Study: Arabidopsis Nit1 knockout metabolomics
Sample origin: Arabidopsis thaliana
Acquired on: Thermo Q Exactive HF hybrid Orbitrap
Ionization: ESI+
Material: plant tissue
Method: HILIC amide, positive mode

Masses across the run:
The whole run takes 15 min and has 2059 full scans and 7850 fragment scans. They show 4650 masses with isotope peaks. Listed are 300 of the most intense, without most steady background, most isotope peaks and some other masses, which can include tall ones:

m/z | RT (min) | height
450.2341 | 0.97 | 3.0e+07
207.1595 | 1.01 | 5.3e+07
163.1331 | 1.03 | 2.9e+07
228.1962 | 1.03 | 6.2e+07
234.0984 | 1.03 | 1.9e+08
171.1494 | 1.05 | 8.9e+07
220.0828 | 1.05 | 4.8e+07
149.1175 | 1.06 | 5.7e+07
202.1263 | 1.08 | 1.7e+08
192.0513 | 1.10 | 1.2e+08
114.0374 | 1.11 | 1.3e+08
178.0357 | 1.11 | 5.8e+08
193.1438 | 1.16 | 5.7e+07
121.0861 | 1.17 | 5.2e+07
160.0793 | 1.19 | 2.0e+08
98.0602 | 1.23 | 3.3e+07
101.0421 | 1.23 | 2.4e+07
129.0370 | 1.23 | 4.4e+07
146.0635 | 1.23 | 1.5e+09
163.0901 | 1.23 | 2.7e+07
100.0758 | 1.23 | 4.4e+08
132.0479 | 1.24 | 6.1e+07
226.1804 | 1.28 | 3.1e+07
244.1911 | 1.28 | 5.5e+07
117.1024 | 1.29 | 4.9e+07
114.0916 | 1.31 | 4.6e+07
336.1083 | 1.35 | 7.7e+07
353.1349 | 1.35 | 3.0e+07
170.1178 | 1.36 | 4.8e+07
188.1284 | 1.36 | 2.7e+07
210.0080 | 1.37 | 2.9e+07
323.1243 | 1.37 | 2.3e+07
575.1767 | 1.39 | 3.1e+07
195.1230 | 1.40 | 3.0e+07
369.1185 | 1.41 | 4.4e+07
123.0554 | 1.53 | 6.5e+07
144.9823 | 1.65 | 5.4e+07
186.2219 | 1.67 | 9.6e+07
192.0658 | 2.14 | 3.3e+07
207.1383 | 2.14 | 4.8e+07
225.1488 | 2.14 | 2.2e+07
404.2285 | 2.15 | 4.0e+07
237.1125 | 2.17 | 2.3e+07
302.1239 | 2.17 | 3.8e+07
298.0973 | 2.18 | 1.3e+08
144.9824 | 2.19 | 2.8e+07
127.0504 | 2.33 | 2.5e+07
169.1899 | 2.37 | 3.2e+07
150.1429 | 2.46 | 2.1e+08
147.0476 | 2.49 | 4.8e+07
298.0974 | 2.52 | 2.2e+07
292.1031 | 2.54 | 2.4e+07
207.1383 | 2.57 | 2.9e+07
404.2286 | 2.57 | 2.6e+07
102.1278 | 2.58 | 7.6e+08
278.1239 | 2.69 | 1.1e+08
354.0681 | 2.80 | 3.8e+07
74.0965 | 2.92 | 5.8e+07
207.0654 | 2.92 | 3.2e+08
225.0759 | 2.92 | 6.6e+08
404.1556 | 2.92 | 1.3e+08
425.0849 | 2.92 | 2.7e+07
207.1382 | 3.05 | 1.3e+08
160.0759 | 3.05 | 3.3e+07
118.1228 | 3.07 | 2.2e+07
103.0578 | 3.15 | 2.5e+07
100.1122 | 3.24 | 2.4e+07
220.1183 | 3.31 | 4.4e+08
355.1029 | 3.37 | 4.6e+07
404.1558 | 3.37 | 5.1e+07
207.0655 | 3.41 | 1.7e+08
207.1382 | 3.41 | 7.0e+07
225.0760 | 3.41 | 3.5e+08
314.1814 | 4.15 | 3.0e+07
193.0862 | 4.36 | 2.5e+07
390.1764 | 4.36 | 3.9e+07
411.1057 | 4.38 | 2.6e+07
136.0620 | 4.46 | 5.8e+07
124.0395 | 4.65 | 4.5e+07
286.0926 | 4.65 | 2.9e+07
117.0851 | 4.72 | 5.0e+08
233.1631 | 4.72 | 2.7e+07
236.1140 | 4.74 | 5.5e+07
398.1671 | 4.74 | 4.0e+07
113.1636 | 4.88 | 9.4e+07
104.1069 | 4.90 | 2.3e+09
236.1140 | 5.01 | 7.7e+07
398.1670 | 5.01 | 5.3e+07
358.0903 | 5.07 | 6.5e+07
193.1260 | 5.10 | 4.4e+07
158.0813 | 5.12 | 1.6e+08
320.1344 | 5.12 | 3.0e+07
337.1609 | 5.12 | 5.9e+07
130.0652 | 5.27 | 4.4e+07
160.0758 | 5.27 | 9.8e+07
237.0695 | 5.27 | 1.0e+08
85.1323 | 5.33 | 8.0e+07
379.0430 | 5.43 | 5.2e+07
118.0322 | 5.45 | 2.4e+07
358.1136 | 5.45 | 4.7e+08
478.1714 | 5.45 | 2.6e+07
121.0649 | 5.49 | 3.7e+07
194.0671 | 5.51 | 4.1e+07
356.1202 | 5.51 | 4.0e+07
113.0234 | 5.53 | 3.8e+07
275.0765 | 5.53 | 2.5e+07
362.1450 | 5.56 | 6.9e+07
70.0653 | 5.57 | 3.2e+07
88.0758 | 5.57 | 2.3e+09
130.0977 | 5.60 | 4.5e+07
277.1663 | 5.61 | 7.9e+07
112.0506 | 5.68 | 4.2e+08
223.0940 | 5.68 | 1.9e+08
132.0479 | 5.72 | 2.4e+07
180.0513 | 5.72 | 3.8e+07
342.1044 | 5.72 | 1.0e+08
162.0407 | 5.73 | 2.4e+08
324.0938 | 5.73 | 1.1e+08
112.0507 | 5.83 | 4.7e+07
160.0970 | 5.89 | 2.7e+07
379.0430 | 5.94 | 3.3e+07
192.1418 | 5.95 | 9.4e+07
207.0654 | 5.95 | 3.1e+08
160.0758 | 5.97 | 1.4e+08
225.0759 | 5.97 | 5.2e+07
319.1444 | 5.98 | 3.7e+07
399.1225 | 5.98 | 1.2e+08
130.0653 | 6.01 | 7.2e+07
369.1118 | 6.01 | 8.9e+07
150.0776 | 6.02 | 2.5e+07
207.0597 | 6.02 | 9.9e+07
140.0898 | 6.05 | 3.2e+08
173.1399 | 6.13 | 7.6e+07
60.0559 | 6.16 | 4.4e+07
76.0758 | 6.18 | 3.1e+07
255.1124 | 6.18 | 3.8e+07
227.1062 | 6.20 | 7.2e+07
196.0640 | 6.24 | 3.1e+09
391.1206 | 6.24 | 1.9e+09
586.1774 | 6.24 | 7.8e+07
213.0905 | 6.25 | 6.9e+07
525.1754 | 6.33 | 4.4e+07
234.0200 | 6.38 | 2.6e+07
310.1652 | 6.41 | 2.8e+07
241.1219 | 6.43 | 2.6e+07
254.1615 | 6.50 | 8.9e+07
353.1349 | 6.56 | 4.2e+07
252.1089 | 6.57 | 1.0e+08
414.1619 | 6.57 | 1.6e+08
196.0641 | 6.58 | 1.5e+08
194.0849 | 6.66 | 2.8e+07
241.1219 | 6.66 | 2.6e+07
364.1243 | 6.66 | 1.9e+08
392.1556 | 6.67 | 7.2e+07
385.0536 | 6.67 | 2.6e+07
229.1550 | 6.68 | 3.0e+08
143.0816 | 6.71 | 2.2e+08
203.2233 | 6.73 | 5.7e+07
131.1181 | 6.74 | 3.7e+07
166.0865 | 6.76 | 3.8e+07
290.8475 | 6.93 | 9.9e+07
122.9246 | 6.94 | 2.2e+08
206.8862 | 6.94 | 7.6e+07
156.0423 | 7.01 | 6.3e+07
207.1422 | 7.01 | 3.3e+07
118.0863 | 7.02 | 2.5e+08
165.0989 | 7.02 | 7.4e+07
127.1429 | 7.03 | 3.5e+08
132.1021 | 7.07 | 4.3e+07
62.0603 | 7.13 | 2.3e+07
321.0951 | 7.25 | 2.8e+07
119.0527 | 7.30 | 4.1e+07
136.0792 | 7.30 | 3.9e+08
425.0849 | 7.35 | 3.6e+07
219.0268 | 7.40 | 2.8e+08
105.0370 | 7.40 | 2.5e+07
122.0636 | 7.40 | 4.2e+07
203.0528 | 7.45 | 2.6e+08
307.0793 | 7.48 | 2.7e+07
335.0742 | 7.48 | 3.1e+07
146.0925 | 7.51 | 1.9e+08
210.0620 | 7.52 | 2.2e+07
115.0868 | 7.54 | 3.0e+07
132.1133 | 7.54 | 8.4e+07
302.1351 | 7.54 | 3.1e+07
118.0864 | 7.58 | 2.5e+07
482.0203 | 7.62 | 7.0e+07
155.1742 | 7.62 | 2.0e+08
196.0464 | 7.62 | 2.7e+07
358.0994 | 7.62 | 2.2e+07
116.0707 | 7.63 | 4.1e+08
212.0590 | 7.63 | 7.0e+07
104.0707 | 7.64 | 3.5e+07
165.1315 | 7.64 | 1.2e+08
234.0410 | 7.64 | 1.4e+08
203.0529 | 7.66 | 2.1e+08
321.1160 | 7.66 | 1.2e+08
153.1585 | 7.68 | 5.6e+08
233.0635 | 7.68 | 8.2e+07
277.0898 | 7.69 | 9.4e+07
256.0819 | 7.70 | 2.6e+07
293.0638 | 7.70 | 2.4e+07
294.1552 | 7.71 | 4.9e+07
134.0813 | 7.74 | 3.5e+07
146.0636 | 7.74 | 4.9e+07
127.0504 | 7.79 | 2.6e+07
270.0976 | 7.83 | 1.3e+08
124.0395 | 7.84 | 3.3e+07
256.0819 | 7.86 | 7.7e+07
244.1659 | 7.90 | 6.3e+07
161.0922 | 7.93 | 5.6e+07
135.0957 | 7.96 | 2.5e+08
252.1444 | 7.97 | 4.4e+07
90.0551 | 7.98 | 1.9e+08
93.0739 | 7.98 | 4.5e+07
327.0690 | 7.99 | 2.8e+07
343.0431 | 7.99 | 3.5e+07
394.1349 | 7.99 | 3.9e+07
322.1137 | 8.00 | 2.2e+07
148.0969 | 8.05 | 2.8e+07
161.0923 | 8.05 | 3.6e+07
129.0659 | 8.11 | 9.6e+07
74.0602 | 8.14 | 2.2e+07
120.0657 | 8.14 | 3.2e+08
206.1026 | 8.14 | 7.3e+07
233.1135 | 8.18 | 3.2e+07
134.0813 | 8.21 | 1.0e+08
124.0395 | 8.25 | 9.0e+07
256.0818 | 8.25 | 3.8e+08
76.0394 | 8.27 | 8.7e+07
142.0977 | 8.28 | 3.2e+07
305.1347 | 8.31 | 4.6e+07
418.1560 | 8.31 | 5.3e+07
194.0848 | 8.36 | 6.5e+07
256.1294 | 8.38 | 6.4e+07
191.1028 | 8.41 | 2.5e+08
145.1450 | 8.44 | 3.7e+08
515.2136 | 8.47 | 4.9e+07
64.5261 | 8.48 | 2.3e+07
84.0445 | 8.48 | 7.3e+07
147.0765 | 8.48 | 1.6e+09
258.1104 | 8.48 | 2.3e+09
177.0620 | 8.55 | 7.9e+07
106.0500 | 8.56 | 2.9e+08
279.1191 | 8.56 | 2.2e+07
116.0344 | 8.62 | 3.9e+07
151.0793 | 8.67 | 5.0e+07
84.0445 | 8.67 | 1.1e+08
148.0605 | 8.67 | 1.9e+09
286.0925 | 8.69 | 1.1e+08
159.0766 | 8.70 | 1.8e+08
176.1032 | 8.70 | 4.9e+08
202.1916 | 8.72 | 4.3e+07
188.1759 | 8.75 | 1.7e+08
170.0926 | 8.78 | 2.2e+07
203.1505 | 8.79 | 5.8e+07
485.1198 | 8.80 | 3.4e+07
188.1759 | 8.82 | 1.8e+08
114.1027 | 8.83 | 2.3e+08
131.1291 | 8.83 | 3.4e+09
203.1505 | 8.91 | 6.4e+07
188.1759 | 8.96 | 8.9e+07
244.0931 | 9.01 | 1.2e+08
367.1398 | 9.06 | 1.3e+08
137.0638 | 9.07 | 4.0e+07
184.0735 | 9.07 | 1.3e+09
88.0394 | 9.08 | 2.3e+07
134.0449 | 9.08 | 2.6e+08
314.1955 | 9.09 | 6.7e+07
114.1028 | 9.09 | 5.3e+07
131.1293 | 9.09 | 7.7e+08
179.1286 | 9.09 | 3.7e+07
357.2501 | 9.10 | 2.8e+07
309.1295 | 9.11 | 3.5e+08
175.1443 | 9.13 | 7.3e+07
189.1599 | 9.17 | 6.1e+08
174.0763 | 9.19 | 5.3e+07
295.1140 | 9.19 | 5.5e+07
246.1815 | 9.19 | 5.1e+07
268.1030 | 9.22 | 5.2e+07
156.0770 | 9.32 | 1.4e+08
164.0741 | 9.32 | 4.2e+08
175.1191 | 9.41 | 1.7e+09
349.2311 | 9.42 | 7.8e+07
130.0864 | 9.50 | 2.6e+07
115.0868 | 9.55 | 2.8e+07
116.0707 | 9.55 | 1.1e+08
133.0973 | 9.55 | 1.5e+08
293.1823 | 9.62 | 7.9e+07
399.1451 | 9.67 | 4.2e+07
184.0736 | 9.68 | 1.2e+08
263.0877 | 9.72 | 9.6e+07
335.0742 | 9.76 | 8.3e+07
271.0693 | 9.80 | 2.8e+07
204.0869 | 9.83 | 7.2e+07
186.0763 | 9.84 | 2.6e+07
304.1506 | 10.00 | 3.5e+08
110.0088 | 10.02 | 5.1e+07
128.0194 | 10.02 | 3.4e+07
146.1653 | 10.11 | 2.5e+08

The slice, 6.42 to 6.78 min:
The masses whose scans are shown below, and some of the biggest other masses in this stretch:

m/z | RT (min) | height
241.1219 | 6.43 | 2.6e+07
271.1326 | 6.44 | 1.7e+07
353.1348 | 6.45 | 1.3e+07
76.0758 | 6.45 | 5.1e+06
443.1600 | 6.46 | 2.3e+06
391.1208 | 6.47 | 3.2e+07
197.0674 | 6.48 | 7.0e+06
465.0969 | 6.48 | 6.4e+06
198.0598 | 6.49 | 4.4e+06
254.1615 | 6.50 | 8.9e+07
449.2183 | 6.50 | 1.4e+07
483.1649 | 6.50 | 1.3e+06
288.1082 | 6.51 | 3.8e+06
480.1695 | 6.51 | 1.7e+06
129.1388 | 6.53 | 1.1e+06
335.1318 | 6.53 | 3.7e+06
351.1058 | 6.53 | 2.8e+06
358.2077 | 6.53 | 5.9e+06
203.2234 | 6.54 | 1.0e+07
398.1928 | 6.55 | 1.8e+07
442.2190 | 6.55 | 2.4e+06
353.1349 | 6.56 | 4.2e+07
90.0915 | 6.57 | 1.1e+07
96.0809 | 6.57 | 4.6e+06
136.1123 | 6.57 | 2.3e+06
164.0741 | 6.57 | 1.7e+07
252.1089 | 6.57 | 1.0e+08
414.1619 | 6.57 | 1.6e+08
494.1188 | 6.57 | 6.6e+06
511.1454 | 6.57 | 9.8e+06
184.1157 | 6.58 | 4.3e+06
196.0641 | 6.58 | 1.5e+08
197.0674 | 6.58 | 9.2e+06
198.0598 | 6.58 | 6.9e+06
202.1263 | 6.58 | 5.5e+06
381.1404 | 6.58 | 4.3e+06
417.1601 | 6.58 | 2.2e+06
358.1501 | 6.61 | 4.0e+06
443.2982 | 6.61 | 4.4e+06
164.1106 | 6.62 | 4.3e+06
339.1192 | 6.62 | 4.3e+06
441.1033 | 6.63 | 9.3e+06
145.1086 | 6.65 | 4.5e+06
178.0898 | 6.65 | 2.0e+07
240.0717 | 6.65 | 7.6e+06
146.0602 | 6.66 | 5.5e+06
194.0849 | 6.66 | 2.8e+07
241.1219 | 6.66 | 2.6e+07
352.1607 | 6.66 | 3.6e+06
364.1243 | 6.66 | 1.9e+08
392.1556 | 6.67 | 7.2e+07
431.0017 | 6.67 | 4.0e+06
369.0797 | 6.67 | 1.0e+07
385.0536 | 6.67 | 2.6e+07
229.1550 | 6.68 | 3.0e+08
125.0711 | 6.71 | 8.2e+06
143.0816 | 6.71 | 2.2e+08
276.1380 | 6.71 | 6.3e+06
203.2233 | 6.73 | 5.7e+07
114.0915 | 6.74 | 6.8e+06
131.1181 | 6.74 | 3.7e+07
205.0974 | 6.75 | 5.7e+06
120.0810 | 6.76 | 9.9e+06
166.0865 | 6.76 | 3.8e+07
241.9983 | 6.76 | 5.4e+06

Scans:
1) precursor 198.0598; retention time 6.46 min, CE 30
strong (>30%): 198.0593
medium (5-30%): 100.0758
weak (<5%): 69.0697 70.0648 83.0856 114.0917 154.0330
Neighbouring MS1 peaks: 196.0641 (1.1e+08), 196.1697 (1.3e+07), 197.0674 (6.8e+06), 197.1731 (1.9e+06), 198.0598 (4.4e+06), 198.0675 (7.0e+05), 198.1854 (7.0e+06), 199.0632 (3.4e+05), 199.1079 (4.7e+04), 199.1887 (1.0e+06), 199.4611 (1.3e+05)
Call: [M+H]+ of C6H12FNO3S, probably 2-morpholin-4-ylethanesulfonyl fluoride, O=S(=O)(F)CCN1CCOCC1. The spectrum may be mixed.
Chance of each structure for C6H12FNO3S [M+H]+: 2-morpholin-4-ylethanesulfonyl fluoride, O=S(=O)(F)CCN1CCOCC1: 0.75; something else: 0.25
Fragment ions: 69.0697: C5H9+; 70.0648: C4H8N+; 83.0856: C6H11+; 100.0758: C5H10NO+ methylene-morpholinium; 114.0917: C6H12NO+ from *CCN1CCOCC1; 154.0330: C4H9FNO2S+ loss of C2H4O; 198.0593: C6H13FNO3S+ precursor

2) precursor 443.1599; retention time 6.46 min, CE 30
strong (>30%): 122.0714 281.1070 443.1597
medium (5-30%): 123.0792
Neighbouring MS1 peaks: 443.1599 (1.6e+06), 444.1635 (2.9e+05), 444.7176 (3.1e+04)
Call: Best ion formula, uncertain: C18H27N4O7S+.
Chance of each structure for C18H26N4O7S [M+H]+: Cc1ncc(Cn2c(C)c(CCOC3OC(CO)C(O)C(O)C3O)sc2=O)c(N)n1 (in silico): 0.17; something else: 0.83
Fragment ions: 122.0714: C6H8N3+; 123.0792: C6H9N3+•; 281.1070: C12H17N4O2S+; 443.1597: C18H27N4O7S+ precursor

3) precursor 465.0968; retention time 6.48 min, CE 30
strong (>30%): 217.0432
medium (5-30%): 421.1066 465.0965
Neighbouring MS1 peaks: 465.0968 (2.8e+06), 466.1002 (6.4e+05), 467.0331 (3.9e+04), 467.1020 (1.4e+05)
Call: Tentatively Hydroxycamalexin-#1 O-Malonylhexoside, O=C(O)CC(=O)OCC1OC(Oc2ccc3[nH]cc(-c4nccs4)c3c2)C(O)C(O)C1O or a related isomer (C20H20N2O9S, [M+H]+).
Fragment ions: 217.0432: C11H9N2OS+; 421.1066: C19H21N2O7S+ loss of CO2; 465.0965: C20H21N2O9S+ precursor

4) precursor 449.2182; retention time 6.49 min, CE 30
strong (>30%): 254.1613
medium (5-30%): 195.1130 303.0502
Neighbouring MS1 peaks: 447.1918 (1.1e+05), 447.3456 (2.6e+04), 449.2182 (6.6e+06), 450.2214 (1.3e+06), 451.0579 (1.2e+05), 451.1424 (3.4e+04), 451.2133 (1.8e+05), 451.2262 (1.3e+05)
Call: No formula scored well. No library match.

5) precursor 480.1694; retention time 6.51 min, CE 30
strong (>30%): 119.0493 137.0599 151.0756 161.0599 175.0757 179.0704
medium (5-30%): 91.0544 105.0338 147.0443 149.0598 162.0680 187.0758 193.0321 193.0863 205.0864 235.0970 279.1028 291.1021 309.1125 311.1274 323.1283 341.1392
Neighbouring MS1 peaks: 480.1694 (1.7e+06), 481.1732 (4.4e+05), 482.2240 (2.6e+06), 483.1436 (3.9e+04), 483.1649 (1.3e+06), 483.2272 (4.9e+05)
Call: Best ion formula, uncertain: C23H30NO8S+.
Fragment ions: 91.0544: C7H7+; 105.0338: C7H5O+; 119.0493: C8H7O+; 137.0599: C8H9O2+; 147.0443: C9H7O2+; 149.0598: C9H9O2+; 151.0756: C9H11O2+; 161.0599: C10H9O2+; 162.0680: C10H10O2+•; 175.0757: C11H11O2+; 179.0704: C10H11O3+; 187.0758: C12H11O2+; 193.0321: C10H9O2S+; 193.0863: C11H13O3+; 205.0864: C12H13O3+; 235.0970: C13H15O4+; 279.1028: C18H15O3+; 309.1125: C19H17O4+; 311.1274: C19H19O4+; 323.1283: C20H19O4+; 341.1392: C20H21O5+

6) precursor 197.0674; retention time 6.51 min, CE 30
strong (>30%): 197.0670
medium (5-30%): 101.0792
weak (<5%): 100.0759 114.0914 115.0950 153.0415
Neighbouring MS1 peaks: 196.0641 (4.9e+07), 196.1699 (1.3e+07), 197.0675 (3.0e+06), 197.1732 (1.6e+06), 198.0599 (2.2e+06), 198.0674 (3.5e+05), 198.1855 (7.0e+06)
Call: Ion formula C6H14NO4S+; adduct and structure open. What was isolated is the M+1 isotope of that ion.

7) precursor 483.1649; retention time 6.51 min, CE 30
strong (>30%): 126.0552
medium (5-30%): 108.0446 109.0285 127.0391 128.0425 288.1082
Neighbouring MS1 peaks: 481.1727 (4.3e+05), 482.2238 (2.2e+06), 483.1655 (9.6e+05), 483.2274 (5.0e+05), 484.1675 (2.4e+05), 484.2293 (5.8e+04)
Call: By mass alone: 127.0391 C6H7O3+, 126.0552 C6H8NO2+, 109.0285 C6H5O2+, 108.0446 C6H6NO+. No formula scored well. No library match.

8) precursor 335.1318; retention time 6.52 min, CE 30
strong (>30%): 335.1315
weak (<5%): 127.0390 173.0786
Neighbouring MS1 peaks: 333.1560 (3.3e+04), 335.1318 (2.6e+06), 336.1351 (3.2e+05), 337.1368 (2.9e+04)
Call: Best ion formula, uncertain: C12H24NaO9+.
Fragment ions: 127.0390: C6H7O3+; 173.0786: C6H14NaO4+; 335.1315: C12H24NaO9+ precursor

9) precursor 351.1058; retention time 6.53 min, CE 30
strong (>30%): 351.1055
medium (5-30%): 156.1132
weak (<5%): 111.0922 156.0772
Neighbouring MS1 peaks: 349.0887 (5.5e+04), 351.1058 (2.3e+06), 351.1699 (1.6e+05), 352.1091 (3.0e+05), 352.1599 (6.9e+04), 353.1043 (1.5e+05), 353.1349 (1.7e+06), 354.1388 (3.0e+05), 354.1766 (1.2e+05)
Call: Ion formula C12H24KO9+; adduct and structure open. This ion alone may not settle the call.

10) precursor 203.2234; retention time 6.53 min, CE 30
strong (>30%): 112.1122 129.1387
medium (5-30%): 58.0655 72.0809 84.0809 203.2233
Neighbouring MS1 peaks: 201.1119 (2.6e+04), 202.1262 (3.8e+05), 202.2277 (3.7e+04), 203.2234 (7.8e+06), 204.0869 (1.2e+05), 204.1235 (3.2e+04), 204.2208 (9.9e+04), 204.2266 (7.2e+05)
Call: C10H27N4+; most likely C10H26N4 as [M+H]+. No structure assigned.
Fragment ions: 58.0655: C3H8N+; 72.0809: C4H10N+; 84.0809: C5H10N+; 129.1387: C7H17N2+ loss of C3H10N2; 203.2233: C10H27N4+ precursor

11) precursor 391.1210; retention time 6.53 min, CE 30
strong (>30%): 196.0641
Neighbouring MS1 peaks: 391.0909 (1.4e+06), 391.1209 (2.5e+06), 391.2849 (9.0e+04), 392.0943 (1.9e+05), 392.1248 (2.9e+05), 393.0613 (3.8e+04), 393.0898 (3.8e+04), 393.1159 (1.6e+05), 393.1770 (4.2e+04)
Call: [2M+H]+ of C6H13NO4S, probably MES, O=S(=O)(O)CCN1CCOCC1. This ion alone may not settle the call.
Fragment ions: 196.0641: C6H14NO4S+

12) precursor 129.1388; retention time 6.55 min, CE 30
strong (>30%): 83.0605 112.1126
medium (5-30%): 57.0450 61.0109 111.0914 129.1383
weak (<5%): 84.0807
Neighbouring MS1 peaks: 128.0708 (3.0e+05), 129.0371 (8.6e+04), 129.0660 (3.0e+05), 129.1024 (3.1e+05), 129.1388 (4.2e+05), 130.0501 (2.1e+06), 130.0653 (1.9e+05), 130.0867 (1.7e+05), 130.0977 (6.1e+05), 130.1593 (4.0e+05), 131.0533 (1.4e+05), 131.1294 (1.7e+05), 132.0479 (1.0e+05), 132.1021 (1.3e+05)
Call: Best ion formula, uncertain: C7H17N2+. Possibly formed in the source. The spectrum may be mixed.

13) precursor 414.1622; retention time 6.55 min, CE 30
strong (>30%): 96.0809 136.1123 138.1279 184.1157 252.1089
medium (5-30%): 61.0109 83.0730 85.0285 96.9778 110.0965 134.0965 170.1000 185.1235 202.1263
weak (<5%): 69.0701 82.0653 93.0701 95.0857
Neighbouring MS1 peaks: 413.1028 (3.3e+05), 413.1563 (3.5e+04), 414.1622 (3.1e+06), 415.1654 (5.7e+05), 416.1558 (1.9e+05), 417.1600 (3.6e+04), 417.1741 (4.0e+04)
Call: C16H32NO7S2+; most likely C16H31NO7S2 as [M+H]+. No structure assigned.
Chance of each structure for C16H31NO7S2 [M+H]+: CS(=O)CCCCCCCCC(=NO)SC1OC(CO)C(O)C(O)C1O: 0.15; something else: 0.85
Fragment ions: 61.0109: C2H5S+; 69.0701: C5H9+; 82.0653: C5H8N+; 85.0285: C4H5O2+; 93.0701: C7H9+; 95.0857: C7H11+; 96.0809: C6H10N+; 96.9778: CH5OS2+; 110.0965: C7H12N+; 134.0965: C9H12N+; 136.1123: C9H14N+; 138.1279: C9H16N+; 170.1000: C9H16NS+; 184.1157: C10H18NS+; 202.1263: C10H20NOS+; 252.1089: C10H22NO2S2+

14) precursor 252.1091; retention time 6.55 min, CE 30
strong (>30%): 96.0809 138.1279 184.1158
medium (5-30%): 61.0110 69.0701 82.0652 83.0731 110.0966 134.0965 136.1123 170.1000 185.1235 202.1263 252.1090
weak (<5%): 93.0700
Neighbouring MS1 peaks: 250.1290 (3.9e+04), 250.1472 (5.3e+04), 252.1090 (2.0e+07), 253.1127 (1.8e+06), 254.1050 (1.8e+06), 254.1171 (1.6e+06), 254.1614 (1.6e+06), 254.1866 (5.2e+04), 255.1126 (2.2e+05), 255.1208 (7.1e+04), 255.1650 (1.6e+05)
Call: Comes out with scan 13, which has this ion among its fragments, so it may be a piece formed before the scan. Going by this scan only: Best ion formula, uncertain: C10H22NO2S2+. This ion alone may not settle the call.
Fragment ions: 61.0110: C2H5S+; 69.0701: C5H9+; 82.0652: C5H8N+; 93.0700: C7H9+; 96.0809: C6H10N+; 110.0966: C7H12N+; 134.0965: C9H12N+; 136.1123: C9H14N+; 138.1279: C9H16N+; 170.1000: C9H16NS+; 184.1158: C10H18NS+; 202.1263: C10H20NOS+ loss of H2OS; 252.1090: C10H22NO2S2+ precursor

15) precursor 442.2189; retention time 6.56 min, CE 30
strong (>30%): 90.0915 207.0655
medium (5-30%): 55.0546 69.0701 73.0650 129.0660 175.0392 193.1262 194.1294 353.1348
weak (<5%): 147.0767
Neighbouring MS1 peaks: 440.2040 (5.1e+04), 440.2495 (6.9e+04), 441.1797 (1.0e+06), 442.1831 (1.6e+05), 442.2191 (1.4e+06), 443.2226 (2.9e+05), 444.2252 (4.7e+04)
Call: Formula candidates: C20H32N3O8+, score 0.83. Top candidate: [M+H]+ of C20H31N3O8. If C20H32N3O8+: fragment formulas: 353.1348 C16H21N2O7+, 207.0655 C11H11O4+, 194.1294 C10H16N3O+, 175.0392 C10H7O3+, 147.0767 C5H11N2O3+, 129.0660 C5H9N2O2+, 90.0915 C4H12NO+, 73.0650 C4H9O+, 69.0701 C5H9+, 55.0546 C4H7+. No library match.

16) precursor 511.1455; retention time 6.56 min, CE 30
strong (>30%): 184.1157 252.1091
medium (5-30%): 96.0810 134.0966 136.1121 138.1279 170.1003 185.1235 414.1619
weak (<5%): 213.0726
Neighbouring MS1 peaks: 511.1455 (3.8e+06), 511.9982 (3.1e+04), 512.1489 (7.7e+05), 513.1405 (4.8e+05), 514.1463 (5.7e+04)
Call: [M+NH4]+ of C16H31NO10S3; best candidate, uncertain: (Methylsulfinyl)octyl glucosinolate, C[S+]([O-])CCCCCCCCC(=NOS(=O)(=O)O)SC1OC(CO)C(O)C(O)C1O.
Chance of each structure for C16H31NO10S3 [M+NH4]+: (Methylsulfinyl)octyl glucosinolate, C[S+]([O-])CCCCCCCCC(=NOS(=O)(=O)O)SC1OC(CO)C(O)C(O)C1O: 0.66; something else: 0.34
Fragment ions: 96.0810: C6H10N+; 134.0966: C9H12N+; 136.1121: C9H14N+; 138.1279: C9H16N+; 170.1003: C9H16NS+; 184.1157: C10H18NS+; 414.1619: C16H32NO7S2+ loss of H3NO3S

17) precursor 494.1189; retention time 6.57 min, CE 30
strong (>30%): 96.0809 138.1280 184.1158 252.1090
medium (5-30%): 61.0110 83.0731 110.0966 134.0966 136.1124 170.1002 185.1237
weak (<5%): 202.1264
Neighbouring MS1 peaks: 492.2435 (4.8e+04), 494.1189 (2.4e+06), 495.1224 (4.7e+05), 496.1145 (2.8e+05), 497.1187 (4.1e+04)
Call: Appears at about the same time as scan 16, and together they fit one molecule, C16H31NO10S3, as [M+NH4]+ there and [M+H]+ here. [M+H]+ of C16H31NO10S3, probably (Methylsulfinyl)octyl glucosinolate, C[S+]([O-])CCCCCCCCC(=NOS(=O)(=O)O)SC1OC(CO)C(O)C(O)C1O. Likely class: Organooxygen compounds.
Chance of each structure for C16H31NO10S3 [M+H]+: (Methylsulfinyl)octyl glucosinolate, C[S+]([O-])CCCCCCCCC(=NOS(=O)(=O)O)SC1OC(CO)C(O)C(O)C1O: 0.80; something else: 0.20
Fragment ions: 61.0110: C2H5S+; 96.0809: C6H10N+; 110.0966: C7H12N+; 134.0966: C9H12N+; 136.1124: C9H14N+; 138.1280: C9H16N+; 170.1002: C9H16NS+; 184.1158: C10H18NS+; 202.1264: C10H20NOS+

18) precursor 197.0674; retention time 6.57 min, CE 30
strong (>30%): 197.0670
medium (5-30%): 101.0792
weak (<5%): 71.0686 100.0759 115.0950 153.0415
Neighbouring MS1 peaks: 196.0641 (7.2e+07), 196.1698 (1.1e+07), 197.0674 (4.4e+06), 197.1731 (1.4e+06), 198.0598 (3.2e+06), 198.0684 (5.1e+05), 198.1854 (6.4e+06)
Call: Ion formula C6H14NO4S+; adduct and structure open. What was isolated is the M+1 isotope of that ion.

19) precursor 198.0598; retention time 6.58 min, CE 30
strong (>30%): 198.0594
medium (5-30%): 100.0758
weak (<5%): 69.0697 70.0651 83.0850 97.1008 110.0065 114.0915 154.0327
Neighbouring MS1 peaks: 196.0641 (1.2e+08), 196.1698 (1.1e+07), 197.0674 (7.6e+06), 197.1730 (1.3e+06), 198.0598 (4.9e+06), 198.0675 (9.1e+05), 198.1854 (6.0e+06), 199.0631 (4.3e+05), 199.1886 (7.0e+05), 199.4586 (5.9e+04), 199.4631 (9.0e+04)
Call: [M+H]+ of C6H12FNO3S, probably 2-morpholin-4-ylethanesulfonyl fluoride, O=S(=O)(F)CCN1CCOCC1. The spectrum may be mixed.
Chance of each structure for C6H12FNO3S [M+H]+: 2-morpholin-4-ylethanesulfonyl fluoride, O=S(=O)(F)CCN1CCOCC1: 0.75; something else: 0.25
Fragment ions: 69.0697: C5H9+; 70.0651: C4H8N+; 83.0850: C6H11+; 100.0758: C5H10NO+ methylene-morpholinium; 114.0915: C6H12NO+ from *CCN1CCOCC1; 154.0327: C4H9FNO2S+ loss of C2H4O; 198.0594: C6H13FNO3S+ precursor

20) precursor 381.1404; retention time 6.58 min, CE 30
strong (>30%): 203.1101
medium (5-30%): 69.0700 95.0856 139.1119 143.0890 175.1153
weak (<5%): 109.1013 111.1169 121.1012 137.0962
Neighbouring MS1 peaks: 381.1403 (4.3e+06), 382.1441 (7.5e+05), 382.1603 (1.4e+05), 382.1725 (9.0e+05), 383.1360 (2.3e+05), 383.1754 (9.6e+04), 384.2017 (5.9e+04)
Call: By mass alone: 139.1119 C9H15O+, 95.0856 C7H11+, 69.0700 C5H9+. Formula candidates: C16H29O6S2+, score 0.18; C19H26ClN2O2S+, score 0.09. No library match.

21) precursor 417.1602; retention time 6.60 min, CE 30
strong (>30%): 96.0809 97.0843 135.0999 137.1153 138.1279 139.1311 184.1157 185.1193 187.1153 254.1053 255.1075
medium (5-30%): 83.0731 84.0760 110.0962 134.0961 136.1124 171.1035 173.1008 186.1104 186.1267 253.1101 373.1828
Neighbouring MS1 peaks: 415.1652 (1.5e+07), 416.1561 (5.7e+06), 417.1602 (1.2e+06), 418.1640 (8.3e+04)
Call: Mass differences fit C6H10O5 to 255.1075. By mass alone: 138.1279 C9H16N+, 136.1124 C9H14N+, 110.0962 C7H12N+, 96.0809 C6H10N+. No formula scored well. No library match.

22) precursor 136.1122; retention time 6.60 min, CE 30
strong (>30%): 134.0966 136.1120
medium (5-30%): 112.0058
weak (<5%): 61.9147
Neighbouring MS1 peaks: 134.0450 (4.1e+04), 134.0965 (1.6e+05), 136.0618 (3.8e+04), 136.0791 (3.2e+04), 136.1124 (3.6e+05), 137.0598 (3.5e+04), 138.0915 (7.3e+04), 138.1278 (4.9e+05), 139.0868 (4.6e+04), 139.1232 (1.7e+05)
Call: Comes out with scan 17, whose fragments include this mass, so it may be a piece formed before the scan. Without that clue: Ion formula C9H14N+; adduct and structure open.

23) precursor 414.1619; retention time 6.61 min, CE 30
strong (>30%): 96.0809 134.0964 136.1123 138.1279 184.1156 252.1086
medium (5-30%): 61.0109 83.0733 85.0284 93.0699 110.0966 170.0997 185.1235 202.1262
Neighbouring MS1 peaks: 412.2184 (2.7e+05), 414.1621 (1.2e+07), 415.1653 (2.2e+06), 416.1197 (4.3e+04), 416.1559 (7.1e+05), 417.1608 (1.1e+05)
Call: C16H32NO7S2+; most likely C16H31NO7S2 as [M+H]+. No structure assigned.
Chance of each structure for C16H31NO7S2 [M+H]+: CS(=O)CCCCCCCCC(=NO)SC1OC(CO)C(O)C(O)C1O: 0.15; something else: 0.85
Fragment ions: 61.0109: C2H5S+; 85.0284: C4H5O2+; 93.0699: C7H9+; 96.0809: C6H10N+; 110.0966: C7H12N+; 134.0964: C9H12N+; 136.1123: C9H14N+; 138.1279: C9H16N+; 170.0997: C9H16NS+; 184.1156: C10H18NS+; 202.1262: C10H20NOS+; 252.1086: C10H22NO2S2+

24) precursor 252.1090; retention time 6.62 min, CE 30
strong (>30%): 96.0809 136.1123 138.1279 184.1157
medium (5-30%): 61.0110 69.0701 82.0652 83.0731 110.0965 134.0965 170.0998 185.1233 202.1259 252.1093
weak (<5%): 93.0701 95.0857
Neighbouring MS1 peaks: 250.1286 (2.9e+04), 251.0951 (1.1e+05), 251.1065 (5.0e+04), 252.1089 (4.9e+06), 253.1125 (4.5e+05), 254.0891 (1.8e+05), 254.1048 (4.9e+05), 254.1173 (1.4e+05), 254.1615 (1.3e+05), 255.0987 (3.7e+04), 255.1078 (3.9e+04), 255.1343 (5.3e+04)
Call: Elutes with scan 13, which has this ion among its fragments, so it may be a piece broken off in the ion source. Without that clue: Best ion formula, uncertain: C10H22NO2S2+. This ion alone may not settle the call.
Fragment ions: 61.0110: C2H5S+; 69.0701: C5H9+; 82.0652: C5H8N+; 93.0701: C7H9+; 95.0857: C7H11+; 96.0809: C6H10N+; 110.0965: C7H12N+; 134.0965: C9H12N+; 136.1123: C9H14N+; 138.1279: C9H16N+; 170.0998: C9H16NS+; 184.1157: C10H18NS+; 202.1259: C10H20NOS+ loss of H2OS; 252.1093: C10H22NO2S2+ precursor

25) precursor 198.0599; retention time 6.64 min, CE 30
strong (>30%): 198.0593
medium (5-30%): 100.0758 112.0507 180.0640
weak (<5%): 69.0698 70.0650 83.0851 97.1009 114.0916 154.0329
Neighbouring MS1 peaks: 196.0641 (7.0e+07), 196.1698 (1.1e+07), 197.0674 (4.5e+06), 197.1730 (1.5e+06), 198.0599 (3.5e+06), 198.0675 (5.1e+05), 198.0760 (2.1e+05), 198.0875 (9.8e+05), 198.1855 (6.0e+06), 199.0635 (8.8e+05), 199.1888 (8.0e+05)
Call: By mass alone: 100.0758 C5H10NO+, 70.0650 C4H8N+, 69.0698 C5H9+. No formula scored well. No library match. The spectrum may be mixed.

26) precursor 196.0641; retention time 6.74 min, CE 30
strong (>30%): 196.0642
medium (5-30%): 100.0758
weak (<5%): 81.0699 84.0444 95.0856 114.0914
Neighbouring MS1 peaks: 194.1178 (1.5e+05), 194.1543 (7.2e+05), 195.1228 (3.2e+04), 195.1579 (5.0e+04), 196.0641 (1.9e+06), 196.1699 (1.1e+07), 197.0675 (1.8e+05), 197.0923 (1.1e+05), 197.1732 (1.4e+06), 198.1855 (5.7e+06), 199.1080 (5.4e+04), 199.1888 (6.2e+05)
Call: Likely MES, O=S(=O)(O)CCN1CCOCC1 or a close isomer (C6H13NO4S, [M+H]+). The spectrum may be mixed.
Chance of each structure for C6H13NO4S [M+H]+: MES, O=S(=O)(O)CCN1CCOCC1: 0.47; something else: 0.53
Fragment ions: 81.0699: C6H9+; 84.0444: C4H6NO+; 100.0758: C5H10NO+ loss of CH4O3S; 114.0914: C6H12NO+ loss of H2O3S; 196.0642: C6H14NO4S+ precursor

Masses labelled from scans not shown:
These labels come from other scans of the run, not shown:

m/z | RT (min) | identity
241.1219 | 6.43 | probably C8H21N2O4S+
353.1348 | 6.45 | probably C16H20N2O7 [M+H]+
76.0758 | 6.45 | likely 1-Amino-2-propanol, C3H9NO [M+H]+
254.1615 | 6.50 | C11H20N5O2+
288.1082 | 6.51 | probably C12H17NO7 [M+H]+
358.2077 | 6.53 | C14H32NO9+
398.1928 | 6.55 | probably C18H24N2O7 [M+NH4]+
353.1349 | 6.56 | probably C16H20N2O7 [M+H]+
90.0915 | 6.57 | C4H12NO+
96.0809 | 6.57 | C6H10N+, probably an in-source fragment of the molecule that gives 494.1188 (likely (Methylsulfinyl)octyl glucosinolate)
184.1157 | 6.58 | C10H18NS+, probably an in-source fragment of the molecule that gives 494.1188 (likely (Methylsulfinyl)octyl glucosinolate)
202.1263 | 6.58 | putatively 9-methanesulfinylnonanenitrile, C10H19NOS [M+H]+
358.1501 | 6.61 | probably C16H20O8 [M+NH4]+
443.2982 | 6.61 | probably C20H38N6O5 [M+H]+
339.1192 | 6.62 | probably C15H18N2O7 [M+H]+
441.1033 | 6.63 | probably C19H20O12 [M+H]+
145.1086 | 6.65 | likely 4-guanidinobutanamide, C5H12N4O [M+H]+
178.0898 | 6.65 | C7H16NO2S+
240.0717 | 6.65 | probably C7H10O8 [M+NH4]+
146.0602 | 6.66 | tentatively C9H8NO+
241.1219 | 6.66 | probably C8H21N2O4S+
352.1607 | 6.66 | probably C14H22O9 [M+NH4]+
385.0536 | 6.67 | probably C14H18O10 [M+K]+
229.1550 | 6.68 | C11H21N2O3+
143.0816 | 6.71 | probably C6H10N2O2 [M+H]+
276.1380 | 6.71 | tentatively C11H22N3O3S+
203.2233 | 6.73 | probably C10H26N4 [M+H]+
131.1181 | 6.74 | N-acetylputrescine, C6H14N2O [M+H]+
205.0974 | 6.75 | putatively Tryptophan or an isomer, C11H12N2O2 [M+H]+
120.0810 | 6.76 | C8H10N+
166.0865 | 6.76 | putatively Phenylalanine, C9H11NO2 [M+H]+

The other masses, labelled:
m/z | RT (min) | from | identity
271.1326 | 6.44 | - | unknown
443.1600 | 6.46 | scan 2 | tentatively C18H27N4O7S+
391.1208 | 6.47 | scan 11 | likely MES, C6H13NO4S [2M+H]+, usually a lab contaminant
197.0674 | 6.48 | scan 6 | perhaps an isotope peak of C6H14NO4S+
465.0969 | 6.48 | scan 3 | tentatively Hydroxycamalexin-#1 O-Malonylhexoside or an isomer, C20H20N2O9S [M+H]+
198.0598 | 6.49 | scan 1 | likely 2-morpholin-4-ylethanesulfonyl fluoride, C6H12FNO3S [M+H]+ (the spectrum may be mixed)
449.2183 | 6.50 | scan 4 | unknown
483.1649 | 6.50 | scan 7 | unknown
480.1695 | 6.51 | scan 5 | tentatively C23H30NO8S+
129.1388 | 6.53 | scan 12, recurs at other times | tentatively C7H17N2+ (the spectrum may be mixed) (perhaps background, or a peak's tail)
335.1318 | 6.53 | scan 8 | tentatively C12H24NaO9+
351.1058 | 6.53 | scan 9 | probably C12H24KO9+
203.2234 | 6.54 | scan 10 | probably C10H26N4 [M+H]+
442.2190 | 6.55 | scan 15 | unknown
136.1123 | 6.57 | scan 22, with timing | C9H14N+, probably an in-source fragment of the molecule that gives 494.1188 (likely (Methylsulfinyl)octyl glucosinolate)
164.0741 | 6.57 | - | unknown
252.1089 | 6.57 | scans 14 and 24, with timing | C10H22NO2S2+, probably an in-source fragment of the molecule that gives 414.1619 (C16H31NO7S2)
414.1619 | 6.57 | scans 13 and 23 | probably C16H31NO7S2 [M+H]+
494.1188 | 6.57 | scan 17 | likely (Methylsulfinyl)octyl glucosinolate, C16H31NO10S3 [M+H]+
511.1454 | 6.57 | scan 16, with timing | probably [M+NH4]+ of the molecule that gives 494.1188 (likely (Methylsulfinyl)octyl glucosinolate)
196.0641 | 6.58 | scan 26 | likely MES or an isomer, C6H13NO4S [M+H]+ (the spectrum may be mixed), usually a lab contaminant
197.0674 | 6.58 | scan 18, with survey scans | probably an isotope peak of 196.0641
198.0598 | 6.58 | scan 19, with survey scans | probably an isotope peak of 196.0641, and not the ion that its scan alone suggests
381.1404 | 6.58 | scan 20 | unknown
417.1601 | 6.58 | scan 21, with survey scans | probably an isotope peak of 414.1619
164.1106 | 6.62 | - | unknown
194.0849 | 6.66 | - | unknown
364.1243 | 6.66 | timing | probably [M+NH4]+ of the molecule that gives 385.0536 (C14H18O10)
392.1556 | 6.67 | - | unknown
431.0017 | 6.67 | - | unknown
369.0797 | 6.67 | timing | probably [M+Na]+ of the molecule that gives 385.0536 (C14H18O10)
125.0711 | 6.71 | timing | probably [M+H-H2O]+ of the molecule that gives 143.0816 (C6H10N2O2)
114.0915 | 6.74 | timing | probably [M+H-NH3]+ of the molecule that gives 131.1181 (N-acetylputrescine)
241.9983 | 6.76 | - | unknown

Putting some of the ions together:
- At 6.57 min, 5 masses probably come from one molecule, likely (Methylsulfinyl)octyl glucosinolate (C16H31NO10S3): 494.1188 [M+H]+, 511.1454 [M+NH4]+, 96.0809 fragment, 136.1123 fragment and 184.1157 fragment.
- At 6.57 min, 2 masses probably come from one molecule, C16H31NO7S2: 414.1619 [M+H]+ and 252.1089 fragment.
- At 6.67 min, 3 masses probably come from one molecule, C14H18O10: 385.0536 [M+K]+, 369.0797 [M+Na]+ and 364.1243 [M+NH4]+.
- At 6.71 min, 2 masses probably come from one molecule, C6H10N2O2: 143.0816 [M+H]+ and 125.0711 [M+H-H2O]+.
- At 6.74 min, 2 masses probably come from one molecule, N-acetylputrescine (C6H14N2O): 131.1181 [M+H]+ and 114.0915 [M+H-NH3]+.